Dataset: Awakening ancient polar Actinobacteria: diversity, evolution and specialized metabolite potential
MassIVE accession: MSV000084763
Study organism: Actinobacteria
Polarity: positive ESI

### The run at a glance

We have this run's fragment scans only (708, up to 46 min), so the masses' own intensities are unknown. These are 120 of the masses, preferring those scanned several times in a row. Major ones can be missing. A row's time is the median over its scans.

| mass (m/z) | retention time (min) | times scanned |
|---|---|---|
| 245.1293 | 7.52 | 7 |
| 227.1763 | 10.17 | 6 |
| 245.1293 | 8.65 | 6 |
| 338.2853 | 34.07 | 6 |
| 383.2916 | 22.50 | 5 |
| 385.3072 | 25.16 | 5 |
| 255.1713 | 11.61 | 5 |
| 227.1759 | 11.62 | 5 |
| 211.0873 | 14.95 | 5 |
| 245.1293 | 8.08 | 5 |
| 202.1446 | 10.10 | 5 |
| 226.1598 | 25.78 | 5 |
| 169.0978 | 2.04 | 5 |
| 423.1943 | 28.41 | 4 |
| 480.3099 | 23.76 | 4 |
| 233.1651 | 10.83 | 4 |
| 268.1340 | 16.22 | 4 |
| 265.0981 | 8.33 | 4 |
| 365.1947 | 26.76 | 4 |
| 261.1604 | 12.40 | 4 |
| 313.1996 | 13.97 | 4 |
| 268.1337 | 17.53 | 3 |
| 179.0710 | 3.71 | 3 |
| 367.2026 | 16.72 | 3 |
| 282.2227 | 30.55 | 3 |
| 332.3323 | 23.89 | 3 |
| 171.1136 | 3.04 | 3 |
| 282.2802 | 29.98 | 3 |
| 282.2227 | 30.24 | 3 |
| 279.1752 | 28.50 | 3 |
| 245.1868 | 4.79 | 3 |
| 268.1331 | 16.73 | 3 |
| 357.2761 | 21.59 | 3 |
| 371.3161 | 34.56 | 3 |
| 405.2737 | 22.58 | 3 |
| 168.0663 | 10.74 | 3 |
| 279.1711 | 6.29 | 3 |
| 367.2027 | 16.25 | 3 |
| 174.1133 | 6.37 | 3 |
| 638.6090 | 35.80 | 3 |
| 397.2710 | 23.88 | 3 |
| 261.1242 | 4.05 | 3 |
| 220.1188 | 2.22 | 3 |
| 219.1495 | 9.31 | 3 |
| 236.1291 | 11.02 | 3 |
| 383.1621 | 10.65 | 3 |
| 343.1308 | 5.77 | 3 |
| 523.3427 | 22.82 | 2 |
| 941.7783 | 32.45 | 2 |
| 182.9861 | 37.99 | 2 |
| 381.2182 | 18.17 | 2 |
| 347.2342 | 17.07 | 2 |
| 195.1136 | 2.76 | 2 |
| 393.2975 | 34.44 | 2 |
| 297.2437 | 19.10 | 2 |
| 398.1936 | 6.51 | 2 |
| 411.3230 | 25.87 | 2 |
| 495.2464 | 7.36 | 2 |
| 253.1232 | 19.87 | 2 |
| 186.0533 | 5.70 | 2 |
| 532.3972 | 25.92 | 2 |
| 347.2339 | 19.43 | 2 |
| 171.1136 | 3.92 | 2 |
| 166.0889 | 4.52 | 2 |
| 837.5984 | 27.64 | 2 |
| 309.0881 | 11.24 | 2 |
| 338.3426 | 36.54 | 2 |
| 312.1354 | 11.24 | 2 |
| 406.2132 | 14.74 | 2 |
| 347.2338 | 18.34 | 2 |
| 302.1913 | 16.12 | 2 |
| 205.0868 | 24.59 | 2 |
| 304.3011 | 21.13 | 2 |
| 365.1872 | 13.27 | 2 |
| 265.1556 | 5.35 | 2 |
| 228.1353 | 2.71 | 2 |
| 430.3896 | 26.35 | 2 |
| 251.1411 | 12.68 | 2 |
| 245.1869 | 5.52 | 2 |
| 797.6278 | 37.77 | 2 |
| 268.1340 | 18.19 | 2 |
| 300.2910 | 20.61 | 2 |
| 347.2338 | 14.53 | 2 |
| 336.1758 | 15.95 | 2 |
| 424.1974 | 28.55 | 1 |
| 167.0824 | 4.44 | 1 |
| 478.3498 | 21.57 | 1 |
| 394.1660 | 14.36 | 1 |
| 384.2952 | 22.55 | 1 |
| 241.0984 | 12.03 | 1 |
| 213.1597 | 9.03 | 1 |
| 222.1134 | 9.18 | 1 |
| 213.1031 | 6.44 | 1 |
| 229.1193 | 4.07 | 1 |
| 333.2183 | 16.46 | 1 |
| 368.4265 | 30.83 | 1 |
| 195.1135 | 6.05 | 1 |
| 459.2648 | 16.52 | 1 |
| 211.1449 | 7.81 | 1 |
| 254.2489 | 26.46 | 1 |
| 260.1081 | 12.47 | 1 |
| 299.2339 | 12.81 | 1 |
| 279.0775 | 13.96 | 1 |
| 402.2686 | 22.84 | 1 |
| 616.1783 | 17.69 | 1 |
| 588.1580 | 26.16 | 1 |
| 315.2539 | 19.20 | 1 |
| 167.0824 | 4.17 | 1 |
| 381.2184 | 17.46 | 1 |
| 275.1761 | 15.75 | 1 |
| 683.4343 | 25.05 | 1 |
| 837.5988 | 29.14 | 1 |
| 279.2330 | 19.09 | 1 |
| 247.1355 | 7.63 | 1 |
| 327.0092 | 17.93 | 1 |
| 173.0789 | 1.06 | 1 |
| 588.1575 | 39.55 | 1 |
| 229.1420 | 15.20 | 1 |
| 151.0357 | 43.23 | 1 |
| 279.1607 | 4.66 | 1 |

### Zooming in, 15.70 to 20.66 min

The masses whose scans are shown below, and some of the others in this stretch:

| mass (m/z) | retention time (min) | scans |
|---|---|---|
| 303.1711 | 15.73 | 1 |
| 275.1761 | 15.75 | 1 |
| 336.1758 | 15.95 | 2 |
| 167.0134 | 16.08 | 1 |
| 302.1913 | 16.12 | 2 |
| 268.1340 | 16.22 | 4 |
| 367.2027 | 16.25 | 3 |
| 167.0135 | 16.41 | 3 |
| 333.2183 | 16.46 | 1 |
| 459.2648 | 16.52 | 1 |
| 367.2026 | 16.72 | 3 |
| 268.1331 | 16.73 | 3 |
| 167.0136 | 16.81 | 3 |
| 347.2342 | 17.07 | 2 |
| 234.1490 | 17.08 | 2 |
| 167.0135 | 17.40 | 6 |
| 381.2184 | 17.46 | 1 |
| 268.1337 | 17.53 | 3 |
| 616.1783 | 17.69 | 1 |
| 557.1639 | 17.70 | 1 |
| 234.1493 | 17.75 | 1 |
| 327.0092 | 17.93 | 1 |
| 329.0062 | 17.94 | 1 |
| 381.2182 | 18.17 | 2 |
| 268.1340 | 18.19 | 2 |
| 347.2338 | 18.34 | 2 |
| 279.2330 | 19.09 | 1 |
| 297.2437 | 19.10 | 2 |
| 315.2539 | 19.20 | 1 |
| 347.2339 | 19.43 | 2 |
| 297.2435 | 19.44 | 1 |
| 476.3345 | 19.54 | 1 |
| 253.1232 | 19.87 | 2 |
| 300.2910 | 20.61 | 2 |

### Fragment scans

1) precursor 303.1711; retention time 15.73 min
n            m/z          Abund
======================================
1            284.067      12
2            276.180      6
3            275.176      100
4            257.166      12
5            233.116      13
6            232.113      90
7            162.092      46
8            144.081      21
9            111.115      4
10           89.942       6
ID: Tentative composition C17H23N2O3+.
Annotated peaks:
- 144.081: C10H10N+
- 162.092: C10H12NO+
- 232.113: C17H14N+
- 257.166: C16H21N2O+ (CH2O2 lost)
- 275.176: C16H23N2O2+ (CO lost)

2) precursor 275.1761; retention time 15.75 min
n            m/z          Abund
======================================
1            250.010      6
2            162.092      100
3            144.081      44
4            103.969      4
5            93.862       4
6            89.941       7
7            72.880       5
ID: C16H23N2O2+; most likely C16H22N2O2 as [M+H]+. No structure assigned.
Annotated peaks:
- 144.081: C10H10N+
- 162.092: C10H12NO+

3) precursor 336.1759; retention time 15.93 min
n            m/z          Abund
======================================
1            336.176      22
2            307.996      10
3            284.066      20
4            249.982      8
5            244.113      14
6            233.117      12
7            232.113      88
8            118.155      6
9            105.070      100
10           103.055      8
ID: Low-mass fragments fit 105.070 C8H9+, 103.055 C8H7+. Ranked ion formulas (unconfirmed): C25H22N+, score 0.25. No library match.

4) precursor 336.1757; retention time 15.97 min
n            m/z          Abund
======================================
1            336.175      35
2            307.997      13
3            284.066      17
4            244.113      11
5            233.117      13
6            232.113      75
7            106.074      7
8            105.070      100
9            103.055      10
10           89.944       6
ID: Low-mass fragments fit 105.070 C8H9+, 103.055 C8H7+. Ranked ion formulas (unconfirmed): C25H22N+, score 0.31. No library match.

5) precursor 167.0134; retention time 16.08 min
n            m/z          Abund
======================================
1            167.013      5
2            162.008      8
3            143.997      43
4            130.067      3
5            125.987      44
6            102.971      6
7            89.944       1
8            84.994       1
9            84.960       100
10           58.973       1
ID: Reads as inorganic or metal-containing ion.

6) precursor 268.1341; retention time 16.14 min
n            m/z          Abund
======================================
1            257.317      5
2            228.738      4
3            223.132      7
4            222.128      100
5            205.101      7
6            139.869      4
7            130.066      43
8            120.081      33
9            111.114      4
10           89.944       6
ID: C17H18NO2+; most likely C17H17NO2 as [M+H]+. No structure assigned.
Annotated peaks:
- 120.081: C8H10N+
- 130.066: C9H8N+
- 205.101: C16H13+ (CH5NO2 lost)
- 222.128: C16H16N+ (CH2O2 lost)
Chance of each structure for C17H17NO2 [M+H]+:
- 2-(1,3-dihydroisoindol-2-yl)-3-phenylpropanoic acid, O=C(O)C(Cc1ccccc1)N1Cc2ccccc2C1 (0.17)
- 1-benzyl-1,2,3,4-tetrahydroisoquinoline-3-carboxylic acid, O=C(O)C1Cc2ccccc2C(Cc2ccccc2)N1 (0.06)
- O=C(O)C(Cc1ccccc1)NC=Cc1ccccc1 (in silico) (0.03)
- not listed (0.74)

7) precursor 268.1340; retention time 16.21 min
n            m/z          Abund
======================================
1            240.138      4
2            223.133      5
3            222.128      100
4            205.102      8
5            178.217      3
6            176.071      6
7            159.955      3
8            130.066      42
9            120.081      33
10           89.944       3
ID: C17H18NO2+; most likely C17H17NO2 as [M+H]+. No structure assigned.
Annotated peaks:
- 120.081: C8H10N+
- 130.066: C9H8N+
- 176.071: C10H10NO2+ (C7H8 lost)
- 205.102: C16H13+ (CH5NO2 lost)
- 222.128: C16H16N+ (CH2O2 lost)
Chance of each structure for C17H17NO2 [M+H]+:
- 2-(1,3-dihydroisoindol-2-yl)-3-phenylpropanoic acid, O=C(O)C(Cc1ccccc1)N1Cc2ccccc2C1 (0.17)
- 1-benzyl-1,2,3,4-tetrahydroisoquinoline-3-carboxylic acid, O=C(O)C1Cc2ccccc2C(Cc2ccccc2)N1 (0.06)
- O=C(O)C(Cc1ccccc1)NC=Cc1ccccc1 (in silico) (0.03)
- not listed (0.74)

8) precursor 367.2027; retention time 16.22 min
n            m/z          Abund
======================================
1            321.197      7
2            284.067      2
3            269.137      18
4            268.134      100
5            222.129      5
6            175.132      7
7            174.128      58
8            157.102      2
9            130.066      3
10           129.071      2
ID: C22H27N2O3+; most likely C22H26N2O3 as [M+H]+. No structure assigned.
Annotated peaks:
- 174.128: C12H16N+
- 222.129: C16H16N+
- 268.134: C17H18NO2+ (C5H9NO lost)
- 321.197: C21H25N2O+ (CH2O2 lost)
Chance of each structure for C22H26N2O3 [M+H]+:
- O=C(O)C(Cc1ccccc1)NC(Cc1ccccc1)C(=O)N1CCCC1 (in silico) (0.11)
- CC(C)C(N)C(=O)N1Cc2ccccc2CC1C(=O)OCc1ccccc1 (0.05)
- not listed (0.84)

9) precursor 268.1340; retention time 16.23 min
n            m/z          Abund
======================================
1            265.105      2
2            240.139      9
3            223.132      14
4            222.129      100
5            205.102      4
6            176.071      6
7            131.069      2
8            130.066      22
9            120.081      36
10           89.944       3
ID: C17H18NO2+; most likely C17H17NO2 as [M+H]+. No structure assigned.
Annotated peaks:
- 120.081: C8H10N+
- 130.066: C9H8N+
- 176.071: C10H10NO2+ (C7H8 lost)
- 205.102: C16H13+ (CH5NO2 lost)
- 222.129: C16H16N+ (CH2O2 lost)
- 240.139: C16H18NO+ (CO lost)
Chance of each structure for C17H17NO2 [M+H]+:
- 2-(1,3-dihydroisoindol-2-yl)-3-phenylpropanoic acid, O=C(O)C(Cc1ccccc1)N1Cc2ccccc2C1 (0.17)
- 1-benzyl-1,2,3,4-tetrahydroisoquinoline-3-carboxylic acid, O=C(O)C1Cc2ccccc2C(Cc2ccccc2)N1 (0.06)
- O=C(O)C(Cc1ccccc1)NC=Cc1ccccc1 (in silico) (0.03)
- not listed (0.74)

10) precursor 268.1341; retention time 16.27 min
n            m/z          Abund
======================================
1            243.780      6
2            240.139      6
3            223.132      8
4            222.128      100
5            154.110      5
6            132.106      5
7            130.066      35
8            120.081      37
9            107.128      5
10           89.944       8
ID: Composition C17H18NO2+; not identified further. A better scan would help confirm this.
Annotated peaks:
- 120.081: C8H10N+
- 130.066: C9H8N+
- 222.128: C16H16N+ (CH2O2 lost)
- 240.139: C16H18NO+ (CO lost)

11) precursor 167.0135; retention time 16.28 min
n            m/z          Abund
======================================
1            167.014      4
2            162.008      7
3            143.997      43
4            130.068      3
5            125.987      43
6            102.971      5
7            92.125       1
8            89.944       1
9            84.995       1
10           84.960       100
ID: Reads as inorganic or metal-containing ion.

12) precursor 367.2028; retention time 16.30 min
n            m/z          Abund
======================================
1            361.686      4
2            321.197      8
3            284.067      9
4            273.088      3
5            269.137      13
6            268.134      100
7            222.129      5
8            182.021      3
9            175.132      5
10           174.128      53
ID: Ranked ion formulas (unconfirmed): C22H27N2O3+, score 0.84. Top candidate: [M+H]+ of C22H26N2O3. Under C22H27N2O3+: fragments: 321.197 C21H25N2O+, 268.134 C17H18NO2+, 222.129 C16H16N+, 174.128 C12H16N+. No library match.

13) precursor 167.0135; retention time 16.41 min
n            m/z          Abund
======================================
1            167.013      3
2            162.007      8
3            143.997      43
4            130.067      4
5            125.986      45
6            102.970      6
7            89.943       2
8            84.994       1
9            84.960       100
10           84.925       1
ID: Reads as inorganic or metal-containing ion.

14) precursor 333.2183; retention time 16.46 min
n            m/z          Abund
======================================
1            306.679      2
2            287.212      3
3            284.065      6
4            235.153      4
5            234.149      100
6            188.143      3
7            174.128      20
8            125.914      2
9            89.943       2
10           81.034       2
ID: C19H29N2O3+; most likely C19H28N2O3 as [M+H]+. No structure assigned. Likely class: Carboxylic acids and derivatives.
Annotated peaks:
- 174.128: C12H16N+
- 234.149: C14H20NO2+ (C5H9NO lost)
Chance of each structure for C19H28N2O3 [M+H]+:
- CC(C)CC(NC(Cc1ccccc1)C(=O)N1CCCC1)C(=O)O (in silico) (0.13)
- not listed (0.87)

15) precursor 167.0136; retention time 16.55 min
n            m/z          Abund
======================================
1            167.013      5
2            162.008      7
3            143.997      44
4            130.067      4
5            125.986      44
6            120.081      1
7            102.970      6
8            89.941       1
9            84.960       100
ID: Reads as inorganic or metal-containing ion.

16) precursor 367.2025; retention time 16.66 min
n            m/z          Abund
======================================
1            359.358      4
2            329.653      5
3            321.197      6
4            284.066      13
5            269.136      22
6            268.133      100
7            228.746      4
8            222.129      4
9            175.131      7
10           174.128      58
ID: Ranked ion formulas (unconfirmed): C22H27N2O3+, score 0.66. Top candidate: [M+H]+ of C22H26N2O3. Under C22H27N2O3+: fragment formulas: 321.197 C21H25N2O+, 268.133 C17H18NO2+, 174.128 C12H16N+. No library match.

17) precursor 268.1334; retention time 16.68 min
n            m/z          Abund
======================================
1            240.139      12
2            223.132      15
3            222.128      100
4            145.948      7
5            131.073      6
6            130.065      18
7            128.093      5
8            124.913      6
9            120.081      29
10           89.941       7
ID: Tentative composition C17H18NO2+. A better scan would help confirm this.
Annotated peaks:
- 120.081: C8H10N+
- 130.065: C9H8N+
- 222.128: C16H16N+ (CH2O2 lost)
- 240.139: C16H18NO+ (CO lost)

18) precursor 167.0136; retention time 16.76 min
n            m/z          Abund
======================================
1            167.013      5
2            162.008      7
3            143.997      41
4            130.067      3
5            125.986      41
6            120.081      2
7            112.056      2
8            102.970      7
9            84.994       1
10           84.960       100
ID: Reads as inorganic or metal-containing ion.

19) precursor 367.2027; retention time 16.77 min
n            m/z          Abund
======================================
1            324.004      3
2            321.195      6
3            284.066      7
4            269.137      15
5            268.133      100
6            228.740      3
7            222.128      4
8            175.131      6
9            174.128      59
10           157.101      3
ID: C22H27N2O3+; most likely C22H26N2O3 as [M+H]+. No structure assigned.
Annotated peaks:
- 174.128: C12H16N+
- 222.128: C16H16N+
- 268.133: C17H18NO2+ (C5H9NO lost)
Chance of each structure for C22H26N2O3 [M+H]+:
- O=C(O)C(Cc1ccccc1)NC(Cc1ccccc1)C(=O)N1CCCC1 (in silico) (0.11)
- CC(C)C(N)C(=O)N1Cc2ccccc2CC1C(=O)OCc1ccccc1 (0.05)
- not listed (0.84)

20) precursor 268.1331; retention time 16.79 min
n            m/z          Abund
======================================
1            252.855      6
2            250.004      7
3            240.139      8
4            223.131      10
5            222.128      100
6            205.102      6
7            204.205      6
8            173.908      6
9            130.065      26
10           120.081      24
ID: C17H18NO2+; most likely C17H17NO2 as [M+H]+. No structure assigned. A better scan would help confirm this.
Annotated peaks:
- 120.081: C8H10N+
- 130.065: C9H8N+
- 205.102: C16H13+ (CH5NO2 lost)
- 222.128: C16H16N+ (CH2O2 lost)
- 240.139: C16H18NO+ (CO lost)

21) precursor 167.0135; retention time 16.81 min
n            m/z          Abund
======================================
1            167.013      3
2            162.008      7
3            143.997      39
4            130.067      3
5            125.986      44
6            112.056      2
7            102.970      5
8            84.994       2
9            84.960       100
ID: Reads as inorganic or metal-containing ion.

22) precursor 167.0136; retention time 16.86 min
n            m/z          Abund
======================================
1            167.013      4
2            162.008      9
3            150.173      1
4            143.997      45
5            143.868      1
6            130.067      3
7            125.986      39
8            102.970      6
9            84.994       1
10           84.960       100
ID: Reads as inorganic or metal-containing ion.

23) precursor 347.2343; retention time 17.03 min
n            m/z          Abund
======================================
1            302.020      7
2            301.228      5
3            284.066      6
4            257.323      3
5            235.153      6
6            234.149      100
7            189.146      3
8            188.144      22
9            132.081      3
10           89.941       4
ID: Ranked ion formulas (unconfirmed): C20H31N2O3+, score 0.63. Top candidate: [M+H]+ of C20H30N2O3. Under C20H31N2O3+: assigned ions: 301.228 C19H29N2O+, 234.149 C14H20NO2+, 188.144 C13H18N+. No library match.

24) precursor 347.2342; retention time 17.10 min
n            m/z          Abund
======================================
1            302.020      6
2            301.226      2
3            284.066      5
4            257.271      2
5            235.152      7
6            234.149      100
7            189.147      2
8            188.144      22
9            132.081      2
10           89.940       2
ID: C20H31N2O3+; most likely C20H30N2O3 as [M+H]+. No structure assigned.
Annotated peaks:
- 188.144: C13H18N+
- 234.149: C14H20NO2+
Chance of each structure for C20H30N2O3 [M+H]+:
- CC(C)CC(NC(Cc1ccccc1)C(=O)N1CCCCC1)C(=O)O (in silico) (0.11)
- not listed (0.89)

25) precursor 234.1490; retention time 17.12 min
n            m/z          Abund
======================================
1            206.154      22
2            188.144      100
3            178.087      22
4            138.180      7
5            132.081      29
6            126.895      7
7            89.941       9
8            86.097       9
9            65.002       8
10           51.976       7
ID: Composition C14H20NO2+; not identified further. A better scan would help confirm this.
Annotated peaks:
- 65.002: C4HO+
- 86.097: C5H12N+
- 132.081: C9H10N+
- 178.087: C10H12NO2+ (C4H8 lost)
- 188.144: C13H18N+ (CH2O2 lost)
- 206.154: C13H20NO+ (CO lost)

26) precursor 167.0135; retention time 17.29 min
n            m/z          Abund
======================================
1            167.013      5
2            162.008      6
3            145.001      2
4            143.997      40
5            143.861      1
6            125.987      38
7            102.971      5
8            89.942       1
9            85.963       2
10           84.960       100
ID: Reads as inorganic or metal-containing ion.

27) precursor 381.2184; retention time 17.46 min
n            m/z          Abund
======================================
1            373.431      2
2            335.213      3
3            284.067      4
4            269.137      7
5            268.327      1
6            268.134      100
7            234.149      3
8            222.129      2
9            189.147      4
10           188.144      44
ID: C23H29N2O3+; most likely C23H28N2O3 as [M+H]+. No structure assigned.
Annotated peaks:
- 188.144: C13H18N+
- 268.134: C17H18NO2+

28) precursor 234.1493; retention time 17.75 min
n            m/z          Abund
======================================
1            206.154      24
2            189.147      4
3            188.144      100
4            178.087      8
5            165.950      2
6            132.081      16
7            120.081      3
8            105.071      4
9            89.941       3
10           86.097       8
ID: Composition C14H20NO2+; not identified further.
Annotated peaks:
- 86.097: C5H12N+
- 132.081: C9H10N+
- 178.087: C10H12NO2+ (C4H8 lost)
- 188.144: C13H18N+ (CH2O2 lost)
- 206.154: C13H20NO+ (CO lost)

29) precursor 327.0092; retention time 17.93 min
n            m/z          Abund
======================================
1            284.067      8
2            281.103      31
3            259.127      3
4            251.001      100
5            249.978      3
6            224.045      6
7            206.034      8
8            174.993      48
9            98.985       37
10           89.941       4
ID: Tentative composition C9H19Cl3O4P+. The call may need more than this one scan.

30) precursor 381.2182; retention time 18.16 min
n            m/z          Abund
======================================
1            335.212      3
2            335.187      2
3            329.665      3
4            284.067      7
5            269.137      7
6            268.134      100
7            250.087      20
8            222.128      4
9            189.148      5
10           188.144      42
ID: C23H29N2O3+; most likely C23H28N2O3 as [M+H]+. No structure assigned.
Annotated peaks:
- 188.144: C13H18N+
- 250.087: C16H12NO2+
- 268.134: C17H18NO2+

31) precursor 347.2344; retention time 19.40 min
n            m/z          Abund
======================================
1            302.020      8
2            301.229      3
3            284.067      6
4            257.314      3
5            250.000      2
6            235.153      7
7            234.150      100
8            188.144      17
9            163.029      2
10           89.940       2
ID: C20H31N2O3+; most likely C20H30N2O3 as [M+H]+. No structure assigned. Likely class: Carboxylic acids and derivatives.
Annotated peaks:
- 188.144: C13H18N+
- 234.150: C14H20NO2+
Chance of each structure for C20H30N2O3 [M+H]+:
- CC(C)CC(NC(Cc1ccccc1)C(=O)N1CCCCC1)C(=O)O (in silico) (0.11)
- not listed (0.89)

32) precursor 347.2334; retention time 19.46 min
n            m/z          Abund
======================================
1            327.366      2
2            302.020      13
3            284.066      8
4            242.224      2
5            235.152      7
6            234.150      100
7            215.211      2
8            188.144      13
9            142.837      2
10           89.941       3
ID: C20H31N2O3+; most likely C20H30N2O3 as [M+H]+. No structure assigned. Likely class: Carboxylic acids and derivatives.
Annotated peaks:
- 188.144: C13H18N+
- 234.150: C14H20NO2+
Chance of each structure for C20H30N2O3 [M+H]+:
- CC(C)CC(NC(Cc1ccccc1)C(=O)N1CCCCC1)C(=O)O (in silico) (0.11)
- not listed (0.89)

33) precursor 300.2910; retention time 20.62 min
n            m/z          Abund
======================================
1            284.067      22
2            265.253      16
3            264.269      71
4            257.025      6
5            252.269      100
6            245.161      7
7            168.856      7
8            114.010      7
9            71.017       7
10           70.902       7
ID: Mass differences fit H2O + NH3 to 265.253, 2 H2O to 264.269. Ranked ion formulas (unconfirmed): C18H38NO2+, score 0.23. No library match.

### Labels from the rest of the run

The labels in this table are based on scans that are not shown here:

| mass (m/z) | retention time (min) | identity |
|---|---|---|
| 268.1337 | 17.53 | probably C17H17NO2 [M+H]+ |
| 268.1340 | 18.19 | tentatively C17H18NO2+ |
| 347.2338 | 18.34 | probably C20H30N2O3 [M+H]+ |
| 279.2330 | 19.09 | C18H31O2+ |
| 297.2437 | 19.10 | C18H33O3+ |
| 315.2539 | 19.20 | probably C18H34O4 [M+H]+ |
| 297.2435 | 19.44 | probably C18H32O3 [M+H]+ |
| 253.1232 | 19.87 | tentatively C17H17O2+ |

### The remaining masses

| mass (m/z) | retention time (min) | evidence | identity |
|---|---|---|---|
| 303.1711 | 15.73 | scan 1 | tentatively C17H23N2O3+ |
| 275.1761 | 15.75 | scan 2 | probably C16H22N2O2 [M+H]+ |
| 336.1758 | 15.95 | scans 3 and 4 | no label |
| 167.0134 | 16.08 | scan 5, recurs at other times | probably an inorganic or metal-containing ion (perhaps background, or a peak's tail) |
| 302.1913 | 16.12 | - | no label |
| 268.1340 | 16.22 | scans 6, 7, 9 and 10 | probably C17H17NO2 [M+H]+ |
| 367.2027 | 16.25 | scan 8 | probably C22H26N2O3 [M+H]+ |
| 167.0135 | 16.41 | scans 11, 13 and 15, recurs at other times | probably an inorganic or metal-containing ion (perhaps background, or a peak's tail) |
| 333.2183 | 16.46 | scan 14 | probably C19H28N2O3 [M+H]+ |
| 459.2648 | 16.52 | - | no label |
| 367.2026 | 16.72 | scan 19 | probably C22H26N2O3 [M+H]+ |
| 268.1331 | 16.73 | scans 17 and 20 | probably C17H17NO2 [M+H]+ |
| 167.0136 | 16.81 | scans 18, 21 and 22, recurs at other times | probably an inorganic or metal-containing ion (perhaps background, or a peak's tail) |
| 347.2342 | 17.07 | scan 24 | probably C20H30N2O3 [M+H]+ |
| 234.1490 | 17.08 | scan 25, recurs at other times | probably C14H20NO2+ (perhaps background, or a peak's tail) |
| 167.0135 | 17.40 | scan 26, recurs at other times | probably an inorganic or metal-containing ion (perhaps background, or a peak's tail) |
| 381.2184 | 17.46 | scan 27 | probably C23H28N2O3 [M+H]+ |
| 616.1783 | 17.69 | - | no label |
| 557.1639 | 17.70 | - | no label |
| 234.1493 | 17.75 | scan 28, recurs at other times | C14H20NO2+ (perhaps background, or a peak's tail) |
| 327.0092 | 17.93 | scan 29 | tentatively C9H19Cl3O4P+ |
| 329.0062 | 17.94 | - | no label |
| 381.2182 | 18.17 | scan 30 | probably C23H28N2O3 [M+H]+ |
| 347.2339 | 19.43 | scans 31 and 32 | probably C20H30N2O3 [M+H]+ |
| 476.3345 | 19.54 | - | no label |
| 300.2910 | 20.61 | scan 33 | no label |